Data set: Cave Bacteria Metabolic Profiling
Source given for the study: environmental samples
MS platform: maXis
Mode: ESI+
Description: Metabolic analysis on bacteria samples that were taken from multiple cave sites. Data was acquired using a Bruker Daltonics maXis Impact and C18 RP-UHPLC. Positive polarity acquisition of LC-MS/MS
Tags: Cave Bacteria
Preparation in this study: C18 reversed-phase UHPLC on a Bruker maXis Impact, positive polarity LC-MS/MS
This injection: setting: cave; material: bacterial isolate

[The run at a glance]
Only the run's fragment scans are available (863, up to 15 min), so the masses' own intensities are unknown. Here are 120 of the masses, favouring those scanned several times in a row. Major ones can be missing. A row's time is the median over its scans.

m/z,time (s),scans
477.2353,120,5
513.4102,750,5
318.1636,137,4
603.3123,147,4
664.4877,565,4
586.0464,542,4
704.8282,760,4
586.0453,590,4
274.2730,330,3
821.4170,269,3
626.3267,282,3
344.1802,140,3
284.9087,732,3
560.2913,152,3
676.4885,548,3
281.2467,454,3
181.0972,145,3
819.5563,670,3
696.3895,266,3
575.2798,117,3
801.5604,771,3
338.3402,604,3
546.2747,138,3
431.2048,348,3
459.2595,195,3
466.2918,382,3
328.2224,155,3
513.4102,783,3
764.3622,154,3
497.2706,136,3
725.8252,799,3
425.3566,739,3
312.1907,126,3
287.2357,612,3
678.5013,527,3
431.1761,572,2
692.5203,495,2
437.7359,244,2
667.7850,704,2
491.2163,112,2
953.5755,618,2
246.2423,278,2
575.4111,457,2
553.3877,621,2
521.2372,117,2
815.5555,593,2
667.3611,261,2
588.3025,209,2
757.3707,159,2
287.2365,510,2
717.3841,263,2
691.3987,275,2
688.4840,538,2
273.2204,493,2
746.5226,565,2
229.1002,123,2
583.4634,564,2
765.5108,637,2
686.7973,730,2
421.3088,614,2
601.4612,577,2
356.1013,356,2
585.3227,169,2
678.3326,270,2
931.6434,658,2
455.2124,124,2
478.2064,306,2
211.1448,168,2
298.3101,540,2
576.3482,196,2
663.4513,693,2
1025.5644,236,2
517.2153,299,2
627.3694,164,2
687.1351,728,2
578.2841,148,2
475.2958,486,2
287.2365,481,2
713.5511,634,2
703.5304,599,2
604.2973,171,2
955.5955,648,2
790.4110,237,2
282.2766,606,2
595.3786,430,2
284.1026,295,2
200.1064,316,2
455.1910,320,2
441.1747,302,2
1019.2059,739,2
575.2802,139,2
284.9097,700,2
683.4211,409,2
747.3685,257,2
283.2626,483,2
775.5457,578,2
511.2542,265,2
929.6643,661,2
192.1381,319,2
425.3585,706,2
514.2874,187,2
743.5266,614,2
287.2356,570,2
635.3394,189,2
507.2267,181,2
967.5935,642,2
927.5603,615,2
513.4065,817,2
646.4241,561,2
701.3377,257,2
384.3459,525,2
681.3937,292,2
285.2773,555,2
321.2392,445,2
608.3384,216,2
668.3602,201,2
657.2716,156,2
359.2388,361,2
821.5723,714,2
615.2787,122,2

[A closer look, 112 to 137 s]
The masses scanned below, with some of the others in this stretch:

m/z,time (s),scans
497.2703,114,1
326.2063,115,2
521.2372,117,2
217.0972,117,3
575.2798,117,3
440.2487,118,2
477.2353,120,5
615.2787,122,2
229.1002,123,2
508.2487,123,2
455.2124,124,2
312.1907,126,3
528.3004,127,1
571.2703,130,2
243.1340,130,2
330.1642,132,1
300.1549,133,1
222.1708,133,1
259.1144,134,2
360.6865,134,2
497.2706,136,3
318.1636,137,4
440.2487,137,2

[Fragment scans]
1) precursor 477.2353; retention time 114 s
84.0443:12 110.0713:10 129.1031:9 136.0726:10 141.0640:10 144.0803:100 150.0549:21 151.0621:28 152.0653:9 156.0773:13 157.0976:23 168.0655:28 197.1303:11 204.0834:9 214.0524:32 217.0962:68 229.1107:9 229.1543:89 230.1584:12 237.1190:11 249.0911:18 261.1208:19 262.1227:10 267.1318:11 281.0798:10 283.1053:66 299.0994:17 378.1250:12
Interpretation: Ion C20H37N4O7S+, likely [M+H]+ of C20H36N4O7S; structure open. Likely class: Polypeptides. This scan alone may not settle the call.
Annotated peaks: 84.0443 C4H6NO+ | 110.0713 C5H8N3+ | 129.1031 C6H13N2O+ | 136.0726 C3H10N3O3+ | 141.0640 C6H9N2O2+ | 144.0803 C10H10N+ | 150.0549 C8H8NO2+ | 156.0773 C6H10N3O2+ | 157.0976 C7H13N2O2+ | 168.0655 C8H10NO3+ | 204.0834 C12H14NS+ | 217.0962 C12H13N2O2+ | 229.1543 C11H21N2O3+ | 281.0798 C9H17N2O6S+
Chance of each structure for C20H36N4O7S [M+H]+: CCC(C)C(NC(=O)C1CCCN1C(=O)C(CCS(C)=O)NC(=O)C(N)C(C)O)C(=O)O (in silico): 0.07 | CC(C)CC(NC(=O)C1CCCN1C(=O)C(CCS(C)=O)NC(=O)C(N)C(C)O)C(=O)O (in silico): 0.03 | not listed: 0.90

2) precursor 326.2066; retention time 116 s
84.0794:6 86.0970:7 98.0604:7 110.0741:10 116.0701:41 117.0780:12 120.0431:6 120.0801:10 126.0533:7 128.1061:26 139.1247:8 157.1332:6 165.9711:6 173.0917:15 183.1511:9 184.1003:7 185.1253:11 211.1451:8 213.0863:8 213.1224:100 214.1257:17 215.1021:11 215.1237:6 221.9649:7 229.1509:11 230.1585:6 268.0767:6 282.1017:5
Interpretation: Ion C16H28N3O4+, likely [M+H]+ of C16H27N3O4; structure open.
Annotated peaks: 84.0794 C5H10N+ | 86.0970 C5H12N+ | 98.0604 C5H8NO+ | 116.0701 C5H10NO2+ | 120.0431 C7H6NO+ | 120.0801 C8H10N+ | 126.0533 C6H8NO2+ | 128.1061 C7H14NO+ | 139.1247 C8H15N2+ | 157.1332 C8H17N2O+ | 173.0917 C7H13N2O3+ | 183.1511 C10H19N2O+ | 211.1451 C11H19N2O2+ | 213.0863 C9H13N2O4+ | 213.1224 C10H17N2O3+ | 215.1021 C9H15N2O4+
Chance of each structure for C16H27N3O4 [M+H]+: Ile-Pro-Pro, CCC(C)C(N)C(=O)N1CCCC1C(=O)N1CCCC1C(=O)O: 0.37 | Leu-Pro-Pro, CC(C)CC(N)C(=O)N1CCCC1C(=O)N1CCCC1C(=O)O: 0.26 | not listed: 0.37

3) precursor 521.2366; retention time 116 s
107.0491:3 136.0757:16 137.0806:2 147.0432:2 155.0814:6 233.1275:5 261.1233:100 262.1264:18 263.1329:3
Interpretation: Ion formula C28H33N4O6+; adduct and structure open. Likely class: Carboxylic acids and derivatives.
Annotated peaks: 136.0757 C8H10NO+ | 155.0814 C7H11N2O2+ | 233.1275 C13H17N2O2+ | 261.1233 C14H17N2O3+

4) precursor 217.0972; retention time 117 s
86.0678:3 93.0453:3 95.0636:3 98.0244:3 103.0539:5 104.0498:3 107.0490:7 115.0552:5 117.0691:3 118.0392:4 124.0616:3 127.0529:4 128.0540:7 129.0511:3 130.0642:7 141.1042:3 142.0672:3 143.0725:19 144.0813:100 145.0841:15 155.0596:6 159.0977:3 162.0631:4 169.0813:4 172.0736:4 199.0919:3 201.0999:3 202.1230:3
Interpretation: Ion C12H13N2O2+, likely [M+H]+ of C12H12N2O2; structure open.
Annotated peaks: 103.0539 C8H7+ | 107.0490 C7H7O+ | 115.0552 C9H7+ | 130.0642 C9H8N+ loss of C3H5NO2 | 144.0813 C10H10N+ loss of C2H3NO2 | 155.0596 C10H7N2+ loss of C2H6O2

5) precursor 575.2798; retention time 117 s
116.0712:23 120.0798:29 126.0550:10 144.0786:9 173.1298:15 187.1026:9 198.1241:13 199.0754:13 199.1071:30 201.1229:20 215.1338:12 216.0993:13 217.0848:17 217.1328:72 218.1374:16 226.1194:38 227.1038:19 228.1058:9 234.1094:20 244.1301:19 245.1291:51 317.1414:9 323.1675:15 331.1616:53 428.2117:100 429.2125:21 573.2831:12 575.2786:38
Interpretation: Likely NC(=O)CCC(NC(=O)C1CCCN1C(=O)C1CCCN1C(=O)C(N)Cc1ccccc1)C(=O)NC(CO)C(=O)O or a close isomer (C27H38N6O8, [M+H]+).
Annotated peaks: 116.0712 C5H10NO2+ | 120.0798 C8H10N+ | 126.0550 C6H8NO2+ | 173.1298 C8H17N2O2+ | 198.1241 C9H16N3O2+ | 199.0754 C13H11O2+ | 199.1071 C9H15N2O3+ | 201.1229 C9H17N2O3+ | 216.0993 C8H14N3O4+ | 217.1328 C13H17N2O+ | 226.1194 C10H16N3O3+ | 234.1094 C8H16N3O5+ | 244.1301 C10H18N3O4+ | 245.1291 C14H17N2O2+ | 575.2786 precursor

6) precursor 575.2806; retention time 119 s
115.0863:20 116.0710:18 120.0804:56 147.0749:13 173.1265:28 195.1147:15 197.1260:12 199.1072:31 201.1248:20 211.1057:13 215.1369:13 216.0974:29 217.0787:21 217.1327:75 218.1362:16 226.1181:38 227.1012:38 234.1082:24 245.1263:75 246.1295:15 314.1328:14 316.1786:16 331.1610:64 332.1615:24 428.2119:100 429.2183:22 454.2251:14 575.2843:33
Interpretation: Likely NC(=O)CCC(NC(=O)C1CCCN1C(=O)C1CCCN1C(=O)C(N)Cc1ccccc1)C(=O)NC(CO)C(=O)O or a close isomer (C27H38N6O8, [M+H]+). Likely class: Polypeptides.
Annotated peaks: 115.0863 C5H11N2O+ | 116.0710 C5H10NO2+ | 120.0804 C8H10N+ | 197.1260 C5H17N4O4+ | 199.1072 C9H15N2O3+ | 201.1248 C9H17N2O3+ | 216.0974 C8H14N3O4+ | 217.1327 C13H17N2O+ | 226.1181 C10H16N3O3+ | 234.1082 C8H16N3O5+ | 575.2843 precursor

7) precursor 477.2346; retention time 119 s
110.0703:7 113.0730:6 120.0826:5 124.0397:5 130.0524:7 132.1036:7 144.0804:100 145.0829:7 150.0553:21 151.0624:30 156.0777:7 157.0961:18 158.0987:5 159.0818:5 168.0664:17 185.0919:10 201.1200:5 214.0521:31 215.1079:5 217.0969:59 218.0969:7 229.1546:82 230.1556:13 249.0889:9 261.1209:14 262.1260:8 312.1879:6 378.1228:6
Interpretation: Ion C20H37N4O7S+, likely [M+H]+ of C20H36N4O7S; structure open. This scan alone may not settle the call.
Annotated peaks: 110.0703 C5H8N3+ | 124.0397 C6H6NO2+ | 132.1036 C6H14NO2+ | 144.0804 C10H10N+ | 150.0553 C8H8NO2+ | 151.0624 C6H7N4O+ | 156.0777 C6H10N3O2+ | 157.0961 C7H13N2O2+ | 159.0818 C11H11O+ | 168.0664 C8H10NO3+ | 185.0919 C8H13N2O3+ | 217.0969 C12H13N2O2+ | 229.1546 C11H21N2O3+
Chance of each structure for C20H36N4O7S [M+H]+: CCC(C)C(NC(=O)C1CCCN1C(=O)C(CCS(C)=O)NC(=O)C(N)C(C)O)C(=O)O (in silico): 0.07 | CC(C)CC(NC(=O)C1CCCN1C(=O)C(CCS(C)=O)NC(=O)C(N)C(C)O)C(=O)O (in silico): 0.03 | not listed: 0.90

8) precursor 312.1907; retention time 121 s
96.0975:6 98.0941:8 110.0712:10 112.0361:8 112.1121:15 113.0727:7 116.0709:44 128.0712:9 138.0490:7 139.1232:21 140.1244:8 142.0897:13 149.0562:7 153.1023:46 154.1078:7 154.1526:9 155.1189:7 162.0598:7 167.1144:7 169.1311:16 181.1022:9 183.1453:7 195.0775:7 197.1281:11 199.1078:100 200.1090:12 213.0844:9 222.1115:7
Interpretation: Tentatively Val-pro-pro, CC(C)C(N)C(=O)N1CCCC1C(=O)N1CCCC1C(=O)O or a related isomer (C15H25N3O4, [M+H]+). This scan alone may not settle the call.
Annotated peaks: 110.0712 C5H8N3+ | 112.1121 C7H14N+ | 113.0727 C5H9N2O+ | 116.0709 C5H10NO2+ | 128.0712 C6H10NO2+ | 139.1232 C8H15N2+ | 149.0562 C4H9N2O4+ | 153.1023 C8H13N2O+ | 155.1189 C8H15N2O+ | 181.1022 C14H13+ | 195.0775 C9H11N2O3+ | 197.1281 C10H17N2O2+ | 199.1078 C9H15N2O3+ | 222.1115 C12H16NO3+ loss of C3H10N2O
Chance of each structure for C15H25N3O4 [M+H]+: Val-pro-pro, CC(C)C(N)C(=O)N1CCCC1C(=O)N1CCCC1C(=O)O: 0.35 | not listed: 0.65

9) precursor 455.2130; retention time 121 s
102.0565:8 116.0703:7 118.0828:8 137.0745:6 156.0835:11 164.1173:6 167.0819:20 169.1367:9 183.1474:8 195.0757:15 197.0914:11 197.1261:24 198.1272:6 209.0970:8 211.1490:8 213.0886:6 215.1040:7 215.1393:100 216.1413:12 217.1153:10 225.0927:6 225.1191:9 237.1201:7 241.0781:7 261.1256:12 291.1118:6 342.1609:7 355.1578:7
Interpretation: Ion C20H31N4O8+, likely [M+H]+ of C20H30N4O8; structure open. This scan alone may not settle the call.
Annotated peaks: 102.0565 C4H8NO2+ | 116.0703 C5H10NO2+ | 164.1173 C9H14N3+ | 167.0819 C8H11N2O2+ | 183.1474 C10H19N2O+ | 195.0757 C9H11N2O3+ | 197.0914 C9H13N2O3+ | 197.1261 C5H17N4O4+ | 209.0970 C15H13O+ | 211.1490 C16H19+ | 213.0886 C9H13N2O4+ | 215.1040 C9H15N2O4+ | 215.1393 C10H19N2O3+ | 225.0927 C15H13O2+ | 225.1191 C6H17N4O5+ | 237.1201 C7H17N4O5+ | 355.1578 C15H23N4O6+
Chance of each structure for C20H30N4O8 [M+H]+: CC(C)C(NC(=O)C1CCCN1C(=O)C(CCC(=O)O)NC(=O)C1CCC(=O)N1)C(=O)O (in silico): 0.13 | not listed: 0.87

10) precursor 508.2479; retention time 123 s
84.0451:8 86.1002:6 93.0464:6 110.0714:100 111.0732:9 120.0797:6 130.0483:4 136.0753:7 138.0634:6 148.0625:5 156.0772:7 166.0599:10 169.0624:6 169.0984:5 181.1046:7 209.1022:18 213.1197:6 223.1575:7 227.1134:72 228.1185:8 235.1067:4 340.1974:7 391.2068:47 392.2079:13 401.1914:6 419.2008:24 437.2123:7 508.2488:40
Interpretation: Ion C22H34N7O7+, likely [M+H]+ of C22H33N7O7; structure open.
Annotated peaks: 84.0451 C4H6NO+ | 93.0464 C5H5N2+ | 110.0714 C5H8N3+ | 120.0797 C8H10N+ | 136.0753 C8H10NO+ | 148.0625 C6H6N5+ | 156.0772 C6H10N3O2+ | 169.0624 C7H9N2O3+ | 169.0984 C8H13N2O2+ | 213.1197 C5H17N4O5+ | 391.2068 C18H27N6O4+ | 401.1914 C19H25N6O4+ | 419.2008 C19H27N6O5+ loss of C3H7NO2 | 437.2123 C19H29N6O6+ loss of C3H5NO | 508.2488 precursor
Chance of each structure for C22H33N7O7 [M+H]+: CCC(C)C(NC(=O)CNC(=O)C1CCC(=O)N1)C(=O)NC(Cc1cnc[nH]1)C(=O)NC(C)C(=O)O (in silico): 0.21 | not listed: 0.79

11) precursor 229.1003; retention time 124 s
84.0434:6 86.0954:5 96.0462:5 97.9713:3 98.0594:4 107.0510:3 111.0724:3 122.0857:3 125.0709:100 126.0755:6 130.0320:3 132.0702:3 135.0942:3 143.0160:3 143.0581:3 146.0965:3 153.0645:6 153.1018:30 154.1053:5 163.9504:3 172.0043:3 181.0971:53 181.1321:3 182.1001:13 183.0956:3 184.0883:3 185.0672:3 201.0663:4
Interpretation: Ion C10H17N2O2S+, likely [M+H]+ of C10H16N2O2S; structure open. This scan alone may not settle the call.
Annotated peaks: 84.0434 C4H6NO+ | 86.0954 C5H12N+ | 96.0462 C5H6NO+ | 98.0594 C5H8NO+ | 125.0709 C6H9N2O+ | 153.0645 C7H9N2O2+ loss of C3H8S | 153.1018 C8H13N2O+ loss of C2H4OS | 181.0971 C9H13N2O2+ loss of CH4S
Chance of each structure for C10H16N2O2S [M+H]+: cyclo(methionylpropyl), CSCCC1NC(=O)C2CCCN2C1=O: 0.37 | not listed: 0.63

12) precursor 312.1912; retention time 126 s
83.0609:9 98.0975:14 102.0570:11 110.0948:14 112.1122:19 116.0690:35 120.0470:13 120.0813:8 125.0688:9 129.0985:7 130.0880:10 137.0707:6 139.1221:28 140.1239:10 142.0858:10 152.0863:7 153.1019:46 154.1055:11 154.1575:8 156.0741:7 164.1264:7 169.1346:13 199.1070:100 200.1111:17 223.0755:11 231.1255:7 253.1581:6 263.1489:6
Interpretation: Tentatively Val-pro-pro, CC(C)C(N)C(=O)N1CCCC1C(=O)N1CCCC1C(=O)O or a related isomer (C15H25N3O4, [M+H]+). This scan alone may not settle the call.
Annotated peaks: 83.0609 C4H7N2+ | 98.0975 C6H12N+ | 110.0948 C7H12N+ | 112.1122 C7H14N+ | 116.0690 C5H10NO2+ | 120.0813 C8H10N+ | 130.0880 C6H12NO2+ | 137.0707 C7H9N2O+ | 139.1221 C8H15N2+ | 142.0858 C7H12NO2+ | 153.1019 C8H13N2O+ | 154.1575 C10H20N+ | 164.1264 C7H18NO3+ | 169.1346 C9H17N2O+ | 199.1070 C9H15N2O3+
Chance of each structure for C15H25N3O4 [M+H]+: Val-pro-pro, CC(C)C(N)C(=O)N1CCCC1C(=O)N1CCCC1C(=O)O: 0.33 | Pro-Val-Pro, CC(C)C(NC(=O)C1CCCN1)C(=O)N1CCCC1C(=O)O: 0.04 | not listed: 0.63

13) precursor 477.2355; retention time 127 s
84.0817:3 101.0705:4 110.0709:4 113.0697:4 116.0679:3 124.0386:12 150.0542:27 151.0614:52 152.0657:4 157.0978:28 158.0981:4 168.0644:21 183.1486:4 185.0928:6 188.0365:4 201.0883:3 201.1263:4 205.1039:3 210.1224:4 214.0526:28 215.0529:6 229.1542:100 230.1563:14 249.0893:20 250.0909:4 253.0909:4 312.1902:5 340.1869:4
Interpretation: Ion C20H37N4O7S+, likely [M+H]+ of C20H36N4O7S; structure open. Likely class: Polypeptides.
Annotated peaks: 113.0697 C5H9N2O+ | 124.0386 C6H6NO2+ | 150.0542 C8H8NO2+ | 157.0978 C7H13N2O2+ | 185.0928 C8H13N2O3+ | 201.1263 C14H17O+ | 210.1224 C10H16N3O2+ | 229.1542 C11H21N2O3+ | 312.1902 C15H26N3O4+
Chance of each structure for C20H36N4O7S [M+H]+: CCC(C)C(NC(=O)C1CCCN1C(=O)C(CCS(C)=O)NC(=O)C(N)C(C)O)C(=O)O (in silico): 0.08 | CC(C)CC(NC(=O)C1CCCN1C(=O)C(CCS(C)=O)NC(=O)C(N)C(C)O)C(=O)O (in silico): 0.03 | not listed: 0.89

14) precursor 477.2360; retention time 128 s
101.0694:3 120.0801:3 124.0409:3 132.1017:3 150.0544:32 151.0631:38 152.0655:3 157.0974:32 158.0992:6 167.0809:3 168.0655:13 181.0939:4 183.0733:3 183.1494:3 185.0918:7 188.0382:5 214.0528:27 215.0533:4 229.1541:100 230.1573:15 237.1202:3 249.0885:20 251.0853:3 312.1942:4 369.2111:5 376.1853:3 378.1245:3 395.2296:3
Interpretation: Ion C20H37N4O7S+, likely [M+H]+ of C20H36N4O7S; structure open. Likely class: Polypeptides.
Annotated peaks: 150.0544 C8H8NO2+ | 157.0974 C7H13N2O2+ | 168.0655 C8H10NO3+ | 185.0918 C8H13N2O3+ | 188.0382 C7H10NO3S+ | 214.0528 C9H12NO3S+ | 229.1541 C11H21N2O3+ | 369.2111 C17H29N4O5+
Chance of each structure for C20H36N4O7S [M+H]+: CCC(C)C(NC(=O)C1CCCN1C(=O)C(CCS(C)=O)NC(=O)C(N)C(C)O)C(=O)O (in silico): 0.08 | CC(C)CC(NC(=O)C1CCCN1C(=O)C(CCS(C)=O)NC(=O)C(N)C(C)O)C(=O)O (in silico): 0.03 | not listed: 0.89

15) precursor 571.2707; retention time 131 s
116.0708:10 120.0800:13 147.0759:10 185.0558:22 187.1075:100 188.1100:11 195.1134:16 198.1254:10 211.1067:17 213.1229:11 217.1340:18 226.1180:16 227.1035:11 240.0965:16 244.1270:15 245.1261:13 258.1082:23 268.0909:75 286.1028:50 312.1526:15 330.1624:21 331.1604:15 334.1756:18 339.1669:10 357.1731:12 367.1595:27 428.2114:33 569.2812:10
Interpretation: Ion C24H39N6O10+, likely [M+H]+ of C24H38N6O10; structure open. This scan alone may not settle the call.
Annotated peaks: 116.0708 C5H10NO2+ | 120.0800 C8H10N+ | 147.0759 C5H11N2O3+ | 187.1075 C8H15N2O3+ | 195.1134 C10H15N2O2+ | 211.1067 C10H15N2O3+ | 213.1229 C10H17N2O3+ | 217.1340 C13H17N2O+ | 226.1180 C10H16N3O3+ | 258.1082 C10H16N3O5+

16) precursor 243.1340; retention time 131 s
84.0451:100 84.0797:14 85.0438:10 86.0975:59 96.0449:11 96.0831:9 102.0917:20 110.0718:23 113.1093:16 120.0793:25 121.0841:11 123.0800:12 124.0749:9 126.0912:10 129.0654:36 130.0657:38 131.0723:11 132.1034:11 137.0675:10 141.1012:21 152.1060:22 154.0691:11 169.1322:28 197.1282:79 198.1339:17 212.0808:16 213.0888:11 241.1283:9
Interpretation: Ion C11H19N2O4+, likely [M+H]+ of C11H18N2O4; structure open.
Annotated peaks: 84.0451 C4H6NO+ | 84.0797 C5H10N+ | 86.0975 C5H12N+ | 96.0449 C5H6NO+ | 102.0917 C5H12NO+ | 113.1093 C6H13N2+ | 120.0793 C8H10N+ | 123.0800 C8H11O+ | 124.0749 C7H10NO+ | 126.0912 C7H12NO+ | 129.0654 C5H9N2O2+ | 130.0657 C9H8N+ | 132.1034 C6H14NO2+ | 141.1012 C7H13N2O+ | 152.1060 C9H14NO+ loss of C2H5NO3 | 169.1322 C9H17N2O+ loss of C2H2O3 | 197.1282 C10H17N2O2+ loss of CH2O2 | 213.0888 C9H13N2O4+ loss of C2H6

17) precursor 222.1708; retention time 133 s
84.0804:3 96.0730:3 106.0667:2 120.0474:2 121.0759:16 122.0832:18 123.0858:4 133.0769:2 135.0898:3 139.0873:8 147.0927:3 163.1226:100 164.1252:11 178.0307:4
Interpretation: Ion C11H20N5+, likely [M+H]+ of C11H19N5; structure open.
Annotated peaks: 121.0759 C7H9N2+ | 163.1226 C10H15N2+ loss of CH5N3

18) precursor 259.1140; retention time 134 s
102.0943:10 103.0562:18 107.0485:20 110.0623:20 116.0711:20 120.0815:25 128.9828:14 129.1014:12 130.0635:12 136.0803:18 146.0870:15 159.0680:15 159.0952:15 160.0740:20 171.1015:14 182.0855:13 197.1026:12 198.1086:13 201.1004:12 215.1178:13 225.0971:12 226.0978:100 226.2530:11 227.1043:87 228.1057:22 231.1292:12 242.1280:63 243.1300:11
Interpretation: Fragments with one fitting formula: 116.0711 C5H10NO2+.

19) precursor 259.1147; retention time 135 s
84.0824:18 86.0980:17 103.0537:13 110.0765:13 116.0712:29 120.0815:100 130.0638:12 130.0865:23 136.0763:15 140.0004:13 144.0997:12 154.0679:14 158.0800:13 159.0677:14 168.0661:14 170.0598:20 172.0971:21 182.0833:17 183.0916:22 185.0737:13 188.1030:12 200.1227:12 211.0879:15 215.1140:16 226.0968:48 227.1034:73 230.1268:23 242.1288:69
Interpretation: Fragments with one fitting formula: 116.0712 C5H10NO2+, 86.0980 C5H12N+, 84.0824 C5H10N+.

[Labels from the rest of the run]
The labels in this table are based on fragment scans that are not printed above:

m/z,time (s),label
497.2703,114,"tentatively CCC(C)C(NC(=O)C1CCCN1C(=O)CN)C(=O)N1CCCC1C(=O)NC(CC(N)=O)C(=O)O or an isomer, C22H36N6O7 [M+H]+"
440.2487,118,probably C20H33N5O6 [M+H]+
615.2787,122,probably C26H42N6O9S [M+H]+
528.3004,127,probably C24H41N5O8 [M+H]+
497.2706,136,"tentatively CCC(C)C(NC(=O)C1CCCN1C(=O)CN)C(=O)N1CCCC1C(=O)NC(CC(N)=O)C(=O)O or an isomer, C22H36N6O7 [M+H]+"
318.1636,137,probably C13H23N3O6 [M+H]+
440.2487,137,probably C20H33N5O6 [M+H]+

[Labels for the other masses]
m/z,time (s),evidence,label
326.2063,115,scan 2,probably C16H27N3O4 [M+H]+
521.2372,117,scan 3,C28H33N4O6+
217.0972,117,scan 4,probably C12H12N2O2 [M+H]+
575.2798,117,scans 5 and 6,"likely NC(=O)CCC(NC(=O)C1CCCN1C(=O)C1CCCN1C(=O)C(N)Cc1ccccc1)C(=O)NC(CO)C(=O)O or an isomer, C27H38N6O8 [M+H]+"
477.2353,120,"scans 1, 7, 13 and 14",probably C20H36N4O7S [M+H]+
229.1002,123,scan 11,probably C10H16N2O2S [M+H]+
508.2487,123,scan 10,probably C22H33N7O7 [M+H]+
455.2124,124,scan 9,probably C20H30N4O8 [M+H]+
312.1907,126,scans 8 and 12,"tentatively Val-pro-pro or an isomer, C15H25N3O4 [M+H]+"
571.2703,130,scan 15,probably C24H38N6O10 [M+H]+
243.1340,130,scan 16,probably C11H18N2O4 [M+H]+
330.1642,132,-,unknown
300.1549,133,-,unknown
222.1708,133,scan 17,probably C11H19N5 [M+H]+
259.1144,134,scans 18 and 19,unknown
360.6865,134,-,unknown